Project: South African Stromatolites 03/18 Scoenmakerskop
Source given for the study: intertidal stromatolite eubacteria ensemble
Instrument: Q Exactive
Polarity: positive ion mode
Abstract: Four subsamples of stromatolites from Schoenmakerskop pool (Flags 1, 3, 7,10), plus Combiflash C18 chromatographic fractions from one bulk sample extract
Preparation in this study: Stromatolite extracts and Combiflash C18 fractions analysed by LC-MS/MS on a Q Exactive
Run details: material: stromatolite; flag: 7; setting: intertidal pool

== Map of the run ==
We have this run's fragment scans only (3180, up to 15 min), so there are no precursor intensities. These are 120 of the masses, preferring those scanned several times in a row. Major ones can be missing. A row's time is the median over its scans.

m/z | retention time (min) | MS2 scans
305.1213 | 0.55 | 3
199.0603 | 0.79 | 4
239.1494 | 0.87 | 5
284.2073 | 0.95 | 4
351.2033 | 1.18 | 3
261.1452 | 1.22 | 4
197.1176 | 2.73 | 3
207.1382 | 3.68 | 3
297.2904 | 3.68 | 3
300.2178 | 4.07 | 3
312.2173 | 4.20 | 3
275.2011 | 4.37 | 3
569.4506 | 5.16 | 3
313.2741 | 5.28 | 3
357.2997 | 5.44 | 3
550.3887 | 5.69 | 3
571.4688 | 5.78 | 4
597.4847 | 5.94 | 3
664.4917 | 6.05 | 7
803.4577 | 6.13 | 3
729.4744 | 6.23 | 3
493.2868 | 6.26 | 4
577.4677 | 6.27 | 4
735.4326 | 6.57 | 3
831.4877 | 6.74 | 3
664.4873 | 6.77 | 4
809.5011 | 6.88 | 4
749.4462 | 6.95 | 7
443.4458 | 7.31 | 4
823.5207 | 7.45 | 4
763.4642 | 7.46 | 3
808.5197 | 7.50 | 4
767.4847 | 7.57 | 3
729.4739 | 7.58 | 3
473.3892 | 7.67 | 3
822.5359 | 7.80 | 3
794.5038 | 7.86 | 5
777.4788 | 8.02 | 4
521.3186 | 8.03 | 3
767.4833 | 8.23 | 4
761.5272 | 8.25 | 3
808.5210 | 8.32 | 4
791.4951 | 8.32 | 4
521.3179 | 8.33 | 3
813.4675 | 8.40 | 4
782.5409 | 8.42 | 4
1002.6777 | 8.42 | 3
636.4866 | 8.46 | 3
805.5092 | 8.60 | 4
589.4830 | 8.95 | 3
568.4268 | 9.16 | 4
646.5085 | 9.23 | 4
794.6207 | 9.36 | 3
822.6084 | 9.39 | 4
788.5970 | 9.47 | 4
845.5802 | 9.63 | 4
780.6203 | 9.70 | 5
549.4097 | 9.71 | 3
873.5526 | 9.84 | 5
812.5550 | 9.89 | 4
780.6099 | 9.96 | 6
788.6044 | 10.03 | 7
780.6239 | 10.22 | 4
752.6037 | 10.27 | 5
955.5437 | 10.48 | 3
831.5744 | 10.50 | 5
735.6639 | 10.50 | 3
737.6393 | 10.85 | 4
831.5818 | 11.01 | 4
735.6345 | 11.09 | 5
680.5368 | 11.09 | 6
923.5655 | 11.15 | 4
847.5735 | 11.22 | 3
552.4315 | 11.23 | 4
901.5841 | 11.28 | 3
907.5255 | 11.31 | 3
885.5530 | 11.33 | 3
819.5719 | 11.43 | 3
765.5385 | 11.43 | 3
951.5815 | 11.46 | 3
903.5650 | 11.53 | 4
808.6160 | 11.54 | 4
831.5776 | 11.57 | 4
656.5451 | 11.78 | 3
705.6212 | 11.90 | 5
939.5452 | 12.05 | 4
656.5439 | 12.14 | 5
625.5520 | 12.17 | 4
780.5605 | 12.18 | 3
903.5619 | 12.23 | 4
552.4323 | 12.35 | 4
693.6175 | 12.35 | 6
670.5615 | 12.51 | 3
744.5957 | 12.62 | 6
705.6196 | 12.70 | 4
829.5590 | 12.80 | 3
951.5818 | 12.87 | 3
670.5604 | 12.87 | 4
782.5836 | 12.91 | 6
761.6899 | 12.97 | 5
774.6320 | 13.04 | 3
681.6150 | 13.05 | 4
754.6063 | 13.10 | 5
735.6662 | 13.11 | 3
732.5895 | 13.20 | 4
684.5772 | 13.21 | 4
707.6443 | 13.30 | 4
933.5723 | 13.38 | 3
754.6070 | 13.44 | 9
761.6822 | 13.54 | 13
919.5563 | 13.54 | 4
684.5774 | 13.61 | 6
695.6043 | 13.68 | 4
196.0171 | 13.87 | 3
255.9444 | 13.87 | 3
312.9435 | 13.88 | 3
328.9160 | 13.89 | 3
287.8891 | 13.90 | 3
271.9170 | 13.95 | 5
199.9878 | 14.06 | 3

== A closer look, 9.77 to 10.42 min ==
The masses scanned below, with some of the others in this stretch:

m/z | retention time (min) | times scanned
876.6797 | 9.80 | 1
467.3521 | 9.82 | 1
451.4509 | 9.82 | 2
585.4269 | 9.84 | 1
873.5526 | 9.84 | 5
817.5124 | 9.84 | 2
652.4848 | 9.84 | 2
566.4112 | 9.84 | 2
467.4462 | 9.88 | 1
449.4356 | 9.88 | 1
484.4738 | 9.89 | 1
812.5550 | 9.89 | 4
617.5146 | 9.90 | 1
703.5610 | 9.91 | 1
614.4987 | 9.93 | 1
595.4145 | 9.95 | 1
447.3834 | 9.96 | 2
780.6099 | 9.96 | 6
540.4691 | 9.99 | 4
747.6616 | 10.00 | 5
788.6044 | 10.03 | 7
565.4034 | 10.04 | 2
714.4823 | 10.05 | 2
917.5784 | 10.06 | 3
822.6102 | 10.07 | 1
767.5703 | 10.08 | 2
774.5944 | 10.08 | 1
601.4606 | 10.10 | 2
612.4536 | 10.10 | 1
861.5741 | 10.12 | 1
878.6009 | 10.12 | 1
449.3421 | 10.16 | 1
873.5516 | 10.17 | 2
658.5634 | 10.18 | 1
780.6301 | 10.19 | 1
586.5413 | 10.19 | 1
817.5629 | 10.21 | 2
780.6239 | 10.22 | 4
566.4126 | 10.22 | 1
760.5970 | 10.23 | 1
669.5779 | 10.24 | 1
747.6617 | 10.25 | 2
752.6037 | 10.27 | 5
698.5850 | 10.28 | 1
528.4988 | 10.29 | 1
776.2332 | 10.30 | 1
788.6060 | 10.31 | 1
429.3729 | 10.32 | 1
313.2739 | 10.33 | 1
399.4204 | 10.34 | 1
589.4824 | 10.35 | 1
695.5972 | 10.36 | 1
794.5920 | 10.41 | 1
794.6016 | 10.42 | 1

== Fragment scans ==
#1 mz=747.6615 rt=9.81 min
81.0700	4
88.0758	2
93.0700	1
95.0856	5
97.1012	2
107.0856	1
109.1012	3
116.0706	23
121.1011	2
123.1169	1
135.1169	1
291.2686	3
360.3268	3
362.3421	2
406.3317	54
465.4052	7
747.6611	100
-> Tentative formulas, best first: C46H87N2O5+ 0.37. Small ions: 116.0706 C5H10NO2+, 109.1012 C8H13+, 95.0856 C7H11+, 81.0700 C6H9+.

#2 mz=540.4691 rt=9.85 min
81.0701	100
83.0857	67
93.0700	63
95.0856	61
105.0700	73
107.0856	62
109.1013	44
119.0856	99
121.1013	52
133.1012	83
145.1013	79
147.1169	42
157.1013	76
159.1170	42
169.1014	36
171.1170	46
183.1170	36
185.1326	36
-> Small ions: 171.1170 C13H15+, 169.1014 C13H13+, 159.1170 C12H15+, 157.1013 C12H13+, 147.1169 C11H15+, 145.1013 C11H13+, 133.1012 C10H13+, 121.1013 C9H13+, 119.0856 C9H11+, 109.1013 C8H13+, 107.0856 C8H11+, 105.0700 C8H9+, 95.0856 C7H11+, 93.0700 C7H9+, 83.0857 C6H11+, 81.0701 C6H9+.

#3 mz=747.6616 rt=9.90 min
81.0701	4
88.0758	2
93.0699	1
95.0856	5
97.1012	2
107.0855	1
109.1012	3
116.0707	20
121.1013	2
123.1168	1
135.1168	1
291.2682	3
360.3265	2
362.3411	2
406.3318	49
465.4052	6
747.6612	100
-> Tentative formulas, best first: C46H87N2O5+ 0.37. Small ions: 116.0707 C5H10NO2+, 109.1012 C8H13+, 95.0856 C7H11+, 81.0701 C6H9+.

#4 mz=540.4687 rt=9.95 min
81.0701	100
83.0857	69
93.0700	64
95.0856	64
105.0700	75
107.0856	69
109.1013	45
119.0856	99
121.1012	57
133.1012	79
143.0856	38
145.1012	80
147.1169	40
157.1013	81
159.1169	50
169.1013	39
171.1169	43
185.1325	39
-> Small ions: 171.1169 C13H15+, 169.1013 C13H13+, 159.1169 C12H15+, 157.1013 C12H13+, 147.1169 C11H15+, 145.1012 C11H13+, 143.0856 C11H11+, 133.1012 C10H13+, 121.1012 C9H13+, 119.0856 C9H11+, 109.1013 C8H13+, 107.0856 C8H11+, 105.0700 C8H9+, 95.0856 C7H11+, 93.0700 C7H9+, 83.0857 C6H11+, 81.0701 C6H9+.

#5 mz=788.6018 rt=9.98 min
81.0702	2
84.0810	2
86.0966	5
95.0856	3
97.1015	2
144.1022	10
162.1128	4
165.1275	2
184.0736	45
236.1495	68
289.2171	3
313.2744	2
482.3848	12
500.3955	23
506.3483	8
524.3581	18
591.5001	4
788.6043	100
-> Small ions: 162.1128 C7H16NO3+, 144.1022 C7H14NO2+, 86.0966 C5H12N+.

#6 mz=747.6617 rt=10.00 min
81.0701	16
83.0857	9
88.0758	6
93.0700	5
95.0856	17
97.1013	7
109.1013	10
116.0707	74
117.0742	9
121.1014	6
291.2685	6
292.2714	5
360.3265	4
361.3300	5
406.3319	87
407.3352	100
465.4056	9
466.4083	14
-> Small ions: 121.1014 C9H13+, 116.0707 C5H10NO2+, 109.1013 C8H13+, 97.1013 C7H13+, 95.0856 C7H11+, 88.0758 C4H10NO+, 83.0857 C6H11+, 81.0701 C6H9+.

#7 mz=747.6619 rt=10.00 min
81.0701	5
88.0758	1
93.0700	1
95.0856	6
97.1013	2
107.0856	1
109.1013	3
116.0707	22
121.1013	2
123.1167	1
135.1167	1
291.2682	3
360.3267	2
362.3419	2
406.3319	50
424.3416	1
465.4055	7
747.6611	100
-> Tentative formulas, best first: C46H87N2O5+ 0.39. Small ions: 116.0707 C5H10NO2+, 109.1013 C8H13+, 95.0856 C7H11+, 81.0701 C6H9+.

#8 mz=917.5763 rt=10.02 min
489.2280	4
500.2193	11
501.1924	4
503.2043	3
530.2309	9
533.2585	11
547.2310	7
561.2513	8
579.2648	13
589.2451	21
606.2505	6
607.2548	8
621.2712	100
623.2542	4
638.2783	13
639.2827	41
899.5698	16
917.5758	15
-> Best ion formula, uncertain: C56H77N4O7+. Estimated probability 0.53.
Peak assignments: 500.2193 C29H30N3O5+; 533.2585 C35H35NO4+•; 561.2513 C34H33N4O4+; 579.2648 C36H37NO6+•; 589.2451 C35H33N4O5+; 606.2505 C37H36NO7+; 607.2548 C35H35N4O6+; 621.2712 C36H37N4O6+; 639.2827 C36H39N4O7+; 899.5698 C56H75N4O6+ (H2O lost); 917.5758 precursor

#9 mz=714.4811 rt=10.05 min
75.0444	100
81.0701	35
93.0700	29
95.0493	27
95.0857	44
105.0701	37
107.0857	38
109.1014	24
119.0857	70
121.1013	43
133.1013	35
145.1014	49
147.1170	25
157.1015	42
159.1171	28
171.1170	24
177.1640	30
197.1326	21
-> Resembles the [M+NH4]+ spectrum of 3-(Hexopyranosyloxy)-2,6,23-trihydroxyolean-12-en-28-oic acid (CC1(C)CCC2(C(=O)O)CCC3(C)C(=CCC4C5(C)CC(O)C(OC6OC(CO)C(O)C(O)C6O)C(C)(CO)C5C(O)CC43C)C2C1, m/z 684.4317); the precursor differs by +C2H6. (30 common, 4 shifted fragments) So [M+NH4]+ of C38H64O11. The scaffold is a hypothesis.
Peak assignments: 81.0701 C6H9+; 93.0700 C7H9+; 95.0493 C6H7O+; 95.0857 C7H11+; 105.0701 C8H9+; 107.0857 C8H11+; 109.1014 C8H13+; 119.0857 C9H11+; 121.1013 C9H13+; 133.1013 C10H13+; 145.1014 C11H13+; 147.1170 C11H15+; 157.1015 C12H13+; 159.1171 C12H15+; 171.1170 C13H15+; 177.1640 C13H21+; 197.1326 C15H17+

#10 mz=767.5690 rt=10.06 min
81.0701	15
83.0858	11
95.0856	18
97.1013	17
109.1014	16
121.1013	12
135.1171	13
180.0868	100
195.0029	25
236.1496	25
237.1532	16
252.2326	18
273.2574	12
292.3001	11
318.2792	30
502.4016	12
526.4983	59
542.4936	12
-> Small ions: 135.1171 C10H15+, 121.1013 C9H13+, 109.1014 C8H13+, 97.1013 C7H13+, 95.0856 C7H11+, 83.0858 C6H11+, 81.0701 C6H9+.

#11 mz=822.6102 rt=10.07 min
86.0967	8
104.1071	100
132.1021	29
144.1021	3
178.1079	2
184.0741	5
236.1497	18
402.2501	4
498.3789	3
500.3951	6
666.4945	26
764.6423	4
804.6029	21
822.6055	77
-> Small ions: 132.1021 C6H14NO2+, 104.1071 C5H14NO+, 86.0967 C5H12N+. Often a marker: 104.1071 (choline); isomers are possible.

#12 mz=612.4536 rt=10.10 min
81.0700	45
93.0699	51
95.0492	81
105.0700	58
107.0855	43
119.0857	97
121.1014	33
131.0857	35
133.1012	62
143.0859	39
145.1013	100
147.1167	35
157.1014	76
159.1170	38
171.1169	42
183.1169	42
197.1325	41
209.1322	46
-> Small ions: 171.1169 C13H15+, 159.1170 C12H15+, 157.1014 C12H13+, 147.1167 C11H15+, 145.1013 C11H13+, 143.0859 C11H11+, 133.1012 C10H13+, 131.0857 C10H11+, 121.1014 C9H13+, 119.0857 C9H11+, 107.0855 C8H11+, 105.0700 C8H9+, 95.0492 C6H7O+, 93.0699 C7H9+, 81.0700 C6H9+.

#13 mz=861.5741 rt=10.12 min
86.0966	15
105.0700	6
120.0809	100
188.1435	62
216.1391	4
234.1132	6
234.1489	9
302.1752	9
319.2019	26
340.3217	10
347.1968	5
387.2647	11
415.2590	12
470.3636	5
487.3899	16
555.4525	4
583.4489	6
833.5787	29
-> C50H77N4O8+; most likely C50H76N4O8 as [M+H]+. No structure assigned. Estimated probability 0.82. Class: Peptidomimetics.
Peak assignments: 86.0966 C5H12N+; 105.0700 C8H9+; 120.0809 C8H10N+; 188.1435 C13H18N+; 216.1391 C14H18NO+; 234.1132 C13H16NO3+; 234.1489 C14H20NO2+; 302.1752 C18H24NO3+; 319.2019 C18H27N2O3+; 340.3217 C21H42NO2+; 347.1968 C19H27N2O4+; 387.2647 C23H35N2O3+; 415.2590 C24H35N2O4+; 470.3636 C30H48NO3+; 487.3899 C30H51N2O3+; 555.4525 C35H59N2O3+; 833.5787 C49H77N4O7+ (CO lost)

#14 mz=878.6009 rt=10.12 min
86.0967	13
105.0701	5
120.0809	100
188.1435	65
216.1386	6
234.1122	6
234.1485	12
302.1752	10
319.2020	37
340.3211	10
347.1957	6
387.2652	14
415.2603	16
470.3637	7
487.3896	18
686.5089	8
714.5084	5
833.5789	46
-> Comes out with scan 13, and together they fit one molecule, C50H76N4O8, as [M+H]+ there and [M+NH4]+ here. So this ion is probably C50H80N5O8+.
Peak assignments: 86.0967 C5H12N+; 105.0701 C8H9+; 120.0809 C8H10N+; 188.1435 C13H18N+; 216.1386 C14H18NO+; 234.1122 C13H16NO3+; 234.1485 C14H20NO2+; 302.1752 C18H24NO3+; 319.2020 C18H27N2O3+; 340.3211 C21H42NO2+; 387.2652 C23H35N2O3+; 415.2603 C24H35N2O4+; 470.3637 C30H48NO3+; 487.3896 C30H51N2O3+; 833.5789 C49H77N4O7+ (CH3NO lost)

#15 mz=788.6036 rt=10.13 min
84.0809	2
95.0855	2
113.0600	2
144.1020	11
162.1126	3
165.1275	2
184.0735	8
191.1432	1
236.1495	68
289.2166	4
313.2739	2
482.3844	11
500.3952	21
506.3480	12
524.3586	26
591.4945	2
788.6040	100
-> Small ions: 162.1126 C7H16NO3+, 144.1020 C7H14NO2+.

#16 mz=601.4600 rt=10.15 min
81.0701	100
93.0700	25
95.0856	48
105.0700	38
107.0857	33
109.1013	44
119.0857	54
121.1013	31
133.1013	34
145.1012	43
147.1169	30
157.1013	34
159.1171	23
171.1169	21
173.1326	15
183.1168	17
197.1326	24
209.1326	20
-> Tentative formulas, best first: C34H66O6P+ 0.53; C41H61O3+ 0.09. If right, neutral C34H65O6P, [M+H]+. Under C34H66O6P+: fragment formulas: 209.1326 C16H17+, 197.1326 C15H17+, 183.1168 C14H15+, 173.1326 C13H17+, 171.1169 C13H15+, 159.1171 C12H15+, 157.1013 C12H13+, 147.1169 C11H15+, 145.1012 C11H13+, 133.1013 C10H13+, 121.1013 C9H13+, 119.0857 C9H11+, 109.1013 C8H13+, 107.0857 C8H11+, 105.0700 C8H9+, 95.0856 C7H11+, 93.0700 C7H9+, 81.0701 C6H9+.

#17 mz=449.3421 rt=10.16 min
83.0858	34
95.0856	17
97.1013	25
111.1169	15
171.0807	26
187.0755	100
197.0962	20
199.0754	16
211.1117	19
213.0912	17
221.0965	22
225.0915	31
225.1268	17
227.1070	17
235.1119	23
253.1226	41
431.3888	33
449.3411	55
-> Best ion formula, uncertain: C31H45O2+. Estimated probability 0.88. Class: Prenol lipids.
Peak assignments: 83.0858 C6H11+; 95.0856 C7H11+; 97.1013 C7H13+; 111.1169 C8H15+; 171.0807 C12H11O+; 187.0755 C12H11O2+; 197.0962 C14H13O+; 199.0754 C13H11O2+; 211.1117 C15H15O+; 213.0912 C14H13O2+; 221.0965 C16H13O+; 225.0915 C15H13O2+; 225.1268 C16H17O+; 227.1070 C15H15O2+; 235.1119 C17H15O+; 253.1226 C17H17O2+ (C14H28 lost); 449.3411 precursor

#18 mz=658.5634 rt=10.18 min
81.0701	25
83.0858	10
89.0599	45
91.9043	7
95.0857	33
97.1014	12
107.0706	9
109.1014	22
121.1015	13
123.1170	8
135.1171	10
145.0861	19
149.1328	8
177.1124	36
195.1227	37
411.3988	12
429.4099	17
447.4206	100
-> C38H76NO7+; most likely C38H72O7 as [M+NH4]+. No structure assigned. Estimated probability 0.74.
Peak assignments: 81.0701 C6H9+; 83.0858 C6H11+; 95.0857 C7H11+; 97.1014 C7H13+; 107.0706 C4H11O3+; 109.1014 C8H13+; 121.1015 C9H13+; 123.1170 C9H15+; 135.1171 C10H15+; 145.0861 C7H13O3+; 149.1328 C11H17+; 195.1227 C8H19O5+

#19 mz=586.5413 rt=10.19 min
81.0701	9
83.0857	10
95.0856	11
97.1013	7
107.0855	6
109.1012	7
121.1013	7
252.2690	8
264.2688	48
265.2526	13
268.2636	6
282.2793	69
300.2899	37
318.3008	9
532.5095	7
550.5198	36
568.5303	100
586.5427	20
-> [M+H]+ of Cer 35:0;O4, C35H71NO5. Estimated probability 0.92.
Peak assignments: 81.0701 C6H9+; 83.0857 C6H11+; 95.0856 C7H11+; 97.1013 C7H13+; 107.0855 C8H11+; 109.1012 C8H13+; 121.1013 C9H13+; 252.2690 C17H34N+; 264.2688 C18H34N+; 265.2526 C18H33O+; 268.2636 C17H34NO+; 282.2793 C18H36NO+; 300.2899 C18H38NO2+; 318.3008 C18H40NO3+; 532.5095 C35H66NO2+ (3 H2O lost); 550.5198 C35H68NO3+ (2 H2O lost); 568.5303 C35H70NO4+ (H2O lost); 586.5427 precursor

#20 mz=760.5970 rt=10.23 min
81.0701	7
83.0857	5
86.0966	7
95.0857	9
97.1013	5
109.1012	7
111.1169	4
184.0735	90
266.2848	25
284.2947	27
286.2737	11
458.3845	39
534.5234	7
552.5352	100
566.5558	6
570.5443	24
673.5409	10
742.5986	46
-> Tentatively the lipid SM 36:3;O3 (C41H79N2O7P, [M+NH4]+). Estimated probability 0.58.
Peak assignments: 81.0701 C6H9+; 83.0857 C6H11+; 86.0966 C5H12N+; 95.0857 C7H11+; 97.1013 C7H13+; 109.1012 C8H13+; 184.0735 C5H15NO4P+; 266.2848 C18H36N+; 284.2947 C18H38NO+; 286.2737 C17H36NO2+; 534.5234 C35H68NO2+; 552.5352 C35H70NO3+; 570.5443 C35H72NO4+ (C6H11N2O3P lost)

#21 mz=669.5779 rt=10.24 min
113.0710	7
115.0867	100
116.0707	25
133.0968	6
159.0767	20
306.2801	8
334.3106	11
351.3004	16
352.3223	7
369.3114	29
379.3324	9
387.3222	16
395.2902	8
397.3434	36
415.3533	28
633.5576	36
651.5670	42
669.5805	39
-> C39H77N2O6+; most likely C39H76N2O6 as [M+H]+. No structure assigned. Estimated probability 1.00.
Peak assignments: 113.0710 C5H9N2O+; 115.0867 C5H11N2O+; 116.0707 C5H10NO2+; 133.0968 C5H13N2O2+; 159.0767 C6H11N2O3+; 306.2801 C20H36NO+; 334.3106 C22H40NO+; 351.3004 C21H39N2O2+; 352.3223 C22H42NO2+; 369.3114 C21H41N2O3+; 379.3324 C23H43N2O2+; 387.3222 C21H43N2O4+; 397.3434 C23H45N2O3+; 415.3533 C23H47N2O4+; 633.5576 C39H73N2O4+ (2 H2O lost); 651.5670 C39H75N2O5+ (H2O lost); 669.5805 precursor

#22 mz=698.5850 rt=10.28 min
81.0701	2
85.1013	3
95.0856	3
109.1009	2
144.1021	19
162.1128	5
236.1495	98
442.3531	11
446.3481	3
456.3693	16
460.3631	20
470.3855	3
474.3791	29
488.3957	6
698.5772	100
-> Tentative formulas, best first: C41H81NO5P+ 0.15. Small ions: 162.1128 C7H16NO3+, 144.1021 C7H14NO2+.

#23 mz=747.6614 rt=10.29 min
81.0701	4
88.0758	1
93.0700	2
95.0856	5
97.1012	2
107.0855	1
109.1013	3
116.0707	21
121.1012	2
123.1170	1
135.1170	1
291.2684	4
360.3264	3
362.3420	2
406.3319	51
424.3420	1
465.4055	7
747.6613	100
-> Tentative formulas, best first: C46H87N2O5+ 0.34. Small ions: 116.0707 C5H10NO2+, 109.1013 C8H13+, 95.0856 C7H11+, 81.0701 C6H9+.

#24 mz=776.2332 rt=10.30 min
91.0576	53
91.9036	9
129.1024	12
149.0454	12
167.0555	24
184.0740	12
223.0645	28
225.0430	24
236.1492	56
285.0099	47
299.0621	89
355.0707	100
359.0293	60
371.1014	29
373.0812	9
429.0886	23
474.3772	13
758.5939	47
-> Reads as siloxane background ion. Estimated probability 0.95.

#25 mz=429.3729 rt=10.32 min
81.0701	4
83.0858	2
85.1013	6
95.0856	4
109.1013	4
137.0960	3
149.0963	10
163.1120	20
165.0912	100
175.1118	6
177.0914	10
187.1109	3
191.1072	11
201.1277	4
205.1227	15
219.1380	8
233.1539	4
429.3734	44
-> Composition C29H49O2+; not identified further. Estimated probability 0.99.
Peak assignments: 81.0701 C6H9+; 85.1013 C6H13+; 95.0856 C7H11+; 149.0963 C10H13O+; 163.1120 C11H15O+; 165.0912 C10H13O2+; 175.1118 C12H15O+; 177.0914 C11H13O2+; 191.1072 C12H15O2+; 205.1227 C13H17O2+; 219.1380 C14H19O2+; 233.1539 C15H21O2+ (C14H28 lost); 429.3734 precursor

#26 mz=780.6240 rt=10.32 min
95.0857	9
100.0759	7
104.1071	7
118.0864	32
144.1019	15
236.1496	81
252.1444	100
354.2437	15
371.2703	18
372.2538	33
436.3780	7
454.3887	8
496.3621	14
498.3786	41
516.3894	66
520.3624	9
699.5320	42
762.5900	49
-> Small ions: 118.0864 C5H12NO2+, 104.1071 C5H14NO+, 100.0759 C5H10NO+, 95.0857 C7H11+.

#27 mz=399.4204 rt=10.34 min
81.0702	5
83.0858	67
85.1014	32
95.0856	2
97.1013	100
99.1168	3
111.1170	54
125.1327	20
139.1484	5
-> C26H55O2+; most likely C26H54O2 as [M+H]+. No structure assigned. Estimated probability 0.98.
Candidates for C26H54O2 [M+H]+, with the chance of each: hexacosane-1,14-diol, CCCCCCCCCCCCC(O)CCCCCCCCCCCCCO 7%; hexacosane-1,13-diol, CCCCCCCCCCCCCC(O)CCCCCCCCCCCCO 6%; CCCCCCCCCCCCCCC(O)CCCCCCCCCCCO 5%; hexacosane-1,16-diol, CCCCCCCCCCC(O)CCCCCCCCCCCCCCCO 4%; 1,26-Hexacosanediol, OCCCCCCCCCCCCCCCCCCCCCCCCCCO 4%; something else 74%
Peak assignments: 81.0702 C6H9+; 83.0858 C6H11+; 85.1014 C6H13+; 97.1013 C7H13+; 111.1170 C8H15+; 125.1327 C9H17+; 139.1484 C10H19+

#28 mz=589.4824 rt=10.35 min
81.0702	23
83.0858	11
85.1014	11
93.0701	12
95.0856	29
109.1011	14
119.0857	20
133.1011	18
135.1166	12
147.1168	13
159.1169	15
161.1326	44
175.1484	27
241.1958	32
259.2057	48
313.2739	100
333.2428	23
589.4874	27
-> C37H65O5+; most likely C37H64O5 as [M+H]+. No structure assigned. Estimated probability 0.92. Class: Glycerolipids.
Peak assignments: 81.0702 C6H9+; 83.0858 C6H11+; 85.1014 C6H13+; 93.0701 C7H9+; 95.0856 C7H11+; 109.1011 C8H13+; 119.0857 C9H11+; 133.1011 C10H13+; 135.1166 C10H15+; 147.1168 C11H15+; 159.1169 C12H15+; 161.1326 C12H17+; 175.1484 C13H19+; 241.1958 C18H25+; 259.2057 C18H27O+; 313.2739 C19H37O3+; 333.2428 C21H33O3+; 589.4874 precursor

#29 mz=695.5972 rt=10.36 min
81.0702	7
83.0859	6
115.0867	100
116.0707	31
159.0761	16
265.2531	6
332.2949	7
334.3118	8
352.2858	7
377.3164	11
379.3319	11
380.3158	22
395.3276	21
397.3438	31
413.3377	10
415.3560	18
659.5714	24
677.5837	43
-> Tentative formulas, best first: C41H79N2O6+ 0.16. Small ions: 159.0761 C6H11N2O3+, 116.0707 C5H10NO2+, 115.0867 C5H11N2O+, 83.0859 C6H11+, 81.0702 C6H9+.

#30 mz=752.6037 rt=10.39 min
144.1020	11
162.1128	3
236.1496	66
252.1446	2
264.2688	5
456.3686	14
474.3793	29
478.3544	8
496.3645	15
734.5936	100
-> Best ion formula, uncertain: C44H82NO8+. This scan alone may not settle the call. Estimated probability 0.72.
Peak assignments: 144.1020 C7H14NO2+; 236.1496 C10H22NO5+; 264.2688 C18H34N+; 456.3686 C26H50NO5+; 474.3793 C26H52NO6+; 478.3544 C28H48NO5+; 496.3645 C28H50NO6+; 734.5936 C44H80NO7+ (H2O lost)

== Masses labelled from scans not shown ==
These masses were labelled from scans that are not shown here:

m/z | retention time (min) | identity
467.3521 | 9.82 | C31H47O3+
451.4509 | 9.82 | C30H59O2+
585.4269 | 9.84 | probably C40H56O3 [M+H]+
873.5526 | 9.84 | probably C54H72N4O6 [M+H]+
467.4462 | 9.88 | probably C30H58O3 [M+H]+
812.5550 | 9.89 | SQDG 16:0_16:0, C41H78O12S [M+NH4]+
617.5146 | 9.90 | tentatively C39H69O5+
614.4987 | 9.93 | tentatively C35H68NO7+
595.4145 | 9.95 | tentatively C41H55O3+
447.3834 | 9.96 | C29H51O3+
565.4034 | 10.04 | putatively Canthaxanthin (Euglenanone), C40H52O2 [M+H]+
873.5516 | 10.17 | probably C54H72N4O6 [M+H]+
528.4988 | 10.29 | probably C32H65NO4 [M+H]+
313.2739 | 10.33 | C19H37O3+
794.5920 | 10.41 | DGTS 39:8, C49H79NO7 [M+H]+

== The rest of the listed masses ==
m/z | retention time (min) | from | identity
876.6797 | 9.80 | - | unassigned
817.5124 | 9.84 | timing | probably [M+Na]+ of the molecule that gives 812.5550 (SQDG 16:0_16:0)
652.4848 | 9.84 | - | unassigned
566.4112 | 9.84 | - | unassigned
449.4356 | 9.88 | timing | probably [M+H-H2O]+ of the molecule that gives 467.4462 (C30H58O3)
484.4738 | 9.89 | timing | probably [M+NH4]+ of the molecule that gives 467.4462 (C30H58O3)
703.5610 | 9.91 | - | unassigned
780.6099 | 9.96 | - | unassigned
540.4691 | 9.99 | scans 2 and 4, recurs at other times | unassigned (perhaps background, or a peak's tail)
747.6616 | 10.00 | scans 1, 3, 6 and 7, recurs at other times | unassigned (perhaps background, or a peak's tail)
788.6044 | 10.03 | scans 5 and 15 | unassigned
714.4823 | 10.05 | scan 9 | probably C38H64O11 [M+NH4]+
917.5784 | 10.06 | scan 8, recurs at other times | tentatively C56H77N4O7+ (perhaps background, or a peak's tail)
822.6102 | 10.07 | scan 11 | unassigned
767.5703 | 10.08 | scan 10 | unassigned
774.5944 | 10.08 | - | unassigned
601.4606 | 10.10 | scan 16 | unassigned
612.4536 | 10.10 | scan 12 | unassigned
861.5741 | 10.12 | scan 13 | probably C50H76N4O8 [M+H]+
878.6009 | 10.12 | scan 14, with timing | probably [M+NH4]+ of the molecule that gives 861.5741 (C50H76N4O8)
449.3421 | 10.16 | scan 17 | tentatively C31H45O2+
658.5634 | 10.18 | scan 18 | probably C38H72O7 [M+NH4]+
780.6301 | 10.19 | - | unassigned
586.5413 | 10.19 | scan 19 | Cer 35:0;O4, C35H71NO5 [M+H]+
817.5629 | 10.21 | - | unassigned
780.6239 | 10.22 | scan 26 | unassigned
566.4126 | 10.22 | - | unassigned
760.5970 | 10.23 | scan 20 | tentatively SM 36:3;O3, C41H79N2O7P [M+NH4]+
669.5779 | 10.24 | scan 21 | probably C39H76N2O6 [M+H]+
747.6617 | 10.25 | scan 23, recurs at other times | unassigned (perhaps background, or a peak's tail)
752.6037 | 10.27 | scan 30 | tentatively C44H82NO8+
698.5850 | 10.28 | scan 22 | unassigned
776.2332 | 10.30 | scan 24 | probably a siloxane background ion
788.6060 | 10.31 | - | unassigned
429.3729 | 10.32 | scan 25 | C29H49O2+
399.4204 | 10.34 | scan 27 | probably C26H54O2 [M+H]+
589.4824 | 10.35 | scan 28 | probably C37H64O5 [M+H]+
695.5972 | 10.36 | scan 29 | unassigned
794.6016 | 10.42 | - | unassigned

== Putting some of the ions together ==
- At 9.88 min, 3 masses probably come from one molecule, C30H58O3: 467.4462 [M+H]+, 484.4738 [M+NH4]+ and 449.4356 [M+H-H2O]+.
- At 9.89 min, 2 masses probably come from one molecule, SQDG 16:0_16:0 (C41H78O12S): 812.5550 [M+NH4]+ and 817.5124 [M+Na]+.
- At 10.12 min, 2 masses probably come from one molecule, C50H76N4O8: 861.5741 [M+H]+ and 878.6009 [M+NH4]+.